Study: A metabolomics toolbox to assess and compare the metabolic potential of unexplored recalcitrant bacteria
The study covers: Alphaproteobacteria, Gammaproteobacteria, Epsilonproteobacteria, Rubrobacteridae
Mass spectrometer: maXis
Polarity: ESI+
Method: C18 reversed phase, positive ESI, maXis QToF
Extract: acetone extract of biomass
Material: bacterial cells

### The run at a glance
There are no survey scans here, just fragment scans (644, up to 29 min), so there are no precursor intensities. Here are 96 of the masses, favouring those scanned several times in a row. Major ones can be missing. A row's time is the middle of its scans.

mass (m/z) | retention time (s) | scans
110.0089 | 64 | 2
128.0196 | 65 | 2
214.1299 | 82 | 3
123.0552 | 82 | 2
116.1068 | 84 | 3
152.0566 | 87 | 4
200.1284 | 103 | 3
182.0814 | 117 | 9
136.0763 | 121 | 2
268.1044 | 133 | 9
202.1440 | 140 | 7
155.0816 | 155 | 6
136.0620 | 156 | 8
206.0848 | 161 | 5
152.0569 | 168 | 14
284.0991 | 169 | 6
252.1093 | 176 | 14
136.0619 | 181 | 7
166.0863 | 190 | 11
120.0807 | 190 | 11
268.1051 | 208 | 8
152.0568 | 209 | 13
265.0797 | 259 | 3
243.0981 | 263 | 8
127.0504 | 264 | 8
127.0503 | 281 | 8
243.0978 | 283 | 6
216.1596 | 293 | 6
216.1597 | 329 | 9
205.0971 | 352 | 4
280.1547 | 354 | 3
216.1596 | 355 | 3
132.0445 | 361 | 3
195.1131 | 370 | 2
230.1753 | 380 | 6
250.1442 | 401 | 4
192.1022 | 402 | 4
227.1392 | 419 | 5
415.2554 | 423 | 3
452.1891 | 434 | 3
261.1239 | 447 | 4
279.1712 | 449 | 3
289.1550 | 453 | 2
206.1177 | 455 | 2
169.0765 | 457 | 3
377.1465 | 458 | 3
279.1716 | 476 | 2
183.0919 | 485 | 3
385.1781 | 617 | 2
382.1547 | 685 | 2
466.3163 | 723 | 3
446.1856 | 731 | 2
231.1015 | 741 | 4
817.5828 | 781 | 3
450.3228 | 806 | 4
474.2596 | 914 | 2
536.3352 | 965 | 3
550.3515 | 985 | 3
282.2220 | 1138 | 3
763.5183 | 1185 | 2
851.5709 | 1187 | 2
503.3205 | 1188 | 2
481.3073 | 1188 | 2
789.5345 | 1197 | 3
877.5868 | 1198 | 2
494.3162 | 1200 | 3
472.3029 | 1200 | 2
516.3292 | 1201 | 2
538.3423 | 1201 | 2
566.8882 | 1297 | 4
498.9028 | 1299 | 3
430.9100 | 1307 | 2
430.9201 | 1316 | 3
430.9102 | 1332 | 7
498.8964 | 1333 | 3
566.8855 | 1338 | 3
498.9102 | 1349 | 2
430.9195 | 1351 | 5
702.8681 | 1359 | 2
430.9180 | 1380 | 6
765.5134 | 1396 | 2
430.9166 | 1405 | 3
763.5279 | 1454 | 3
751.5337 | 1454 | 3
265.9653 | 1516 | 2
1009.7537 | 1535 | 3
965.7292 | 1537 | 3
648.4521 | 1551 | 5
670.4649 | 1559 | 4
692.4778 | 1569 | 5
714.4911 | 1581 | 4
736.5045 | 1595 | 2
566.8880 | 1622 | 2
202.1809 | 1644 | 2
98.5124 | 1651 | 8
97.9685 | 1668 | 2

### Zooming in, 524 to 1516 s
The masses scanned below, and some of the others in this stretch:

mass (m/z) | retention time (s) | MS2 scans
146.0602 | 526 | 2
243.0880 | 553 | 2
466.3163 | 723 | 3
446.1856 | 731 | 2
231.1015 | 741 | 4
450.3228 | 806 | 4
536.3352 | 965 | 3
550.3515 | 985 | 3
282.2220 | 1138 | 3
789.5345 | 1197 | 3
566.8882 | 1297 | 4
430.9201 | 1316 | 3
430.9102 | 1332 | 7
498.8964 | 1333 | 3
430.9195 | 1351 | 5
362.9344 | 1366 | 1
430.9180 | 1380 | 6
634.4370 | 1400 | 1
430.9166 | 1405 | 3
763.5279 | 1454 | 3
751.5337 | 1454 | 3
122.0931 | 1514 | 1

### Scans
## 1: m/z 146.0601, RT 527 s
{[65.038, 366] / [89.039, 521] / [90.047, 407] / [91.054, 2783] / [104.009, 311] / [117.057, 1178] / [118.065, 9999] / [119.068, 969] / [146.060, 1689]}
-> The ion is C9H8NO+. Estimated probability 1.00.
Peak formulas, by exact mass: 89.039: C7H5+ (C2H3NO lost); 91.054: C7H7+ (C2HNO lost); 117.057: C8H7N+•; 118.065: C8H8N+ (CO lost); 146.060: C9H8NO+ precursor

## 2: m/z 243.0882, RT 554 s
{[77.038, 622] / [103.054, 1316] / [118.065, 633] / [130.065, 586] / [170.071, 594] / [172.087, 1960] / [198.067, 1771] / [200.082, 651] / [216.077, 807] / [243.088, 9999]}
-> lumichrome, C12H10N4O2, [M+H]+, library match (level 2). SMILES Cc1cc2nc3[nH]c(=O)[nH]c(=O)c3nc2cc1C. (Organoheterocyclic compounds > Pteridines and derivatives).
Peak formulas, by exact mass: 103.054: C8H7+; 118.065: C8H8N+; 130.065: C9H8N+; 170.071: C10H8N3+ (C2H3NO2 lost); 172.087: C10H10N3+ (C2HNO2 lost); 198.067: C11H8N3O+ (CH3NO lost); 200.082: C11H10N3O+ (HNCO lost); 216.077: C11H10N3O2+ (HCN lost); 243.088: C12H11N4O2+ precursor

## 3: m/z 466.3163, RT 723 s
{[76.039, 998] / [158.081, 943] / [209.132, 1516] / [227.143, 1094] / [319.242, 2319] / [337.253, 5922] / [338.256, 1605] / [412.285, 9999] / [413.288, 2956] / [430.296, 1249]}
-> glycocholic acid, C26H43NO6, [M+H]+, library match (level 2). SMILES CC(CCC(=O)NCC(=O)O)C1CCC2C3C(O)CC4CC(O)CCC4(C)C3CC(O)C12C. Class: Lipids and lipid-like molecules / Steroids and steroid derivatives.
Peak formulas, by exact mass: 76.039: C2H6NO2+; 158.081: C7H12NO3+ (*C(C)CCC(=O)NCC(=O)O); 209.132: C16H17+; 227.143: C16H19O+; 319.242: C24H31+; 337.253: C24H33O+; 412.285: C26H38NO3+ (3 H2O lost); 430.296: C26H40NO4+ (2 H2O lost)

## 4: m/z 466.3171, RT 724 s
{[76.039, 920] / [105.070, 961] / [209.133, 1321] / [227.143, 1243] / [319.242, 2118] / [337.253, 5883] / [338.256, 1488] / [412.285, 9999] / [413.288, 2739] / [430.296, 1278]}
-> glycocholic acid, C26H43NO6, [M+H]+, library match (level 2). SMILES CC(CCC(=O)NCC(=O)O)C1CCC2C3C(O)CC4CC(O)CCC4(C)C3CC(O)C12C.
Peak formulas, by exact mass: 76.039: C2H6NO2+; 105.070: C8H9+; 209.133: C16H17+; 227.143: C16H19O+; 319.242: C24H31+; 337.253: C24H33O+; 412.285: C26H38NO3+ (3 H2O lost); 430.296: C26H40NO4+ (2 H2O lost)

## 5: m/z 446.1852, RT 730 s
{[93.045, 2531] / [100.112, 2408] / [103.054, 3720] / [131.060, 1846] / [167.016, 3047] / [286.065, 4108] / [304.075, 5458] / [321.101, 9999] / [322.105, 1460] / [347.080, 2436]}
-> Ion C21H28N5O4S+, likely [M+H]+ of C21H27N5O4S; structure open. Estimated probability 0.99. Likely class: Benzene and substituted derivatives.
Peak formulas, by exact mass: 93.045: C5H5N2+; 100.112: C6H14N+; 103.054: C8H7+; 131.060: C8H7N2+; 167.016: C8H7O2S+; 286.065: C14H12N3O2S+; 304.075: C14H14N3O3S+; 321.101: C14H17N4O3S+; 347.080: C15H15N4O4S+ (C6H13N lost)

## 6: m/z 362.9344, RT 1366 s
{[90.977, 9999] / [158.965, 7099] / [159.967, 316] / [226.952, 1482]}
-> Probably not a sample metabolite as such: salt cluster ion, C2H9O10SNa6+. Estimated probability 0.97.

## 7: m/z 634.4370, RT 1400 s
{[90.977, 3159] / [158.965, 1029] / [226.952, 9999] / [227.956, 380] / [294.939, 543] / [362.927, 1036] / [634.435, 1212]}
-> Tentative composition C29H64NO13+. This spectrum alone may not be enough to confirm it. Much of the strong signal is not assigned to this ion.

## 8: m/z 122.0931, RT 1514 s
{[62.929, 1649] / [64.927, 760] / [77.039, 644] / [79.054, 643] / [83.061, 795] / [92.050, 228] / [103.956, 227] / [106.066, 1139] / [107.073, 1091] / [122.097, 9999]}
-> Unassigned.

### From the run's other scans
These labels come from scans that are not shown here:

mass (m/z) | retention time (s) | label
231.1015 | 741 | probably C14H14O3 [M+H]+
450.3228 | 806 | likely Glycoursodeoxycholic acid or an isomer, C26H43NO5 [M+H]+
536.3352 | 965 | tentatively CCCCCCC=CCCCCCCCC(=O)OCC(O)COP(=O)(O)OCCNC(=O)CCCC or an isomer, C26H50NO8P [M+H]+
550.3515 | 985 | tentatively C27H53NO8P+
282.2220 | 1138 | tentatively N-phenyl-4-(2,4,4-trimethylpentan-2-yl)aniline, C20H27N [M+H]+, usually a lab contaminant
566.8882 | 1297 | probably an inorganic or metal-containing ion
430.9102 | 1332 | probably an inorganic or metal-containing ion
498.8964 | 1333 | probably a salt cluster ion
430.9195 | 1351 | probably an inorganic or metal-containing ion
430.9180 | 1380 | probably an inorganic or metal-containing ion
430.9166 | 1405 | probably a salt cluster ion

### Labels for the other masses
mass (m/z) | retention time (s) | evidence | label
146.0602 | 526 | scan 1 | C9H8NO+
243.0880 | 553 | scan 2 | putatively lumichrome, C12H10N4O2 [M+H]+
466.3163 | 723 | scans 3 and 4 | putatively glycocholic acid, C26H43NO6 [M+H]+
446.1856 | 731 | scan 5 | probably C21H27N5O4S [M+H]+
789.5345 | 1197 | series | likely an ethoxylated polymer, one of a series with steps of C2H4O
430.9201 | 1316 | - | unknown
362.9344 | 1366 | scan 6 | probably a salt cluster ion
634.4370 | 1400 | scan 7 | tentatively C29H64NO13+ (the spectrum may be mixed)
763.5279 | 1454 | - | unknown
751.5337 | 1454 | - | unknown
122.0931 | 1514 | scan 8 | unknown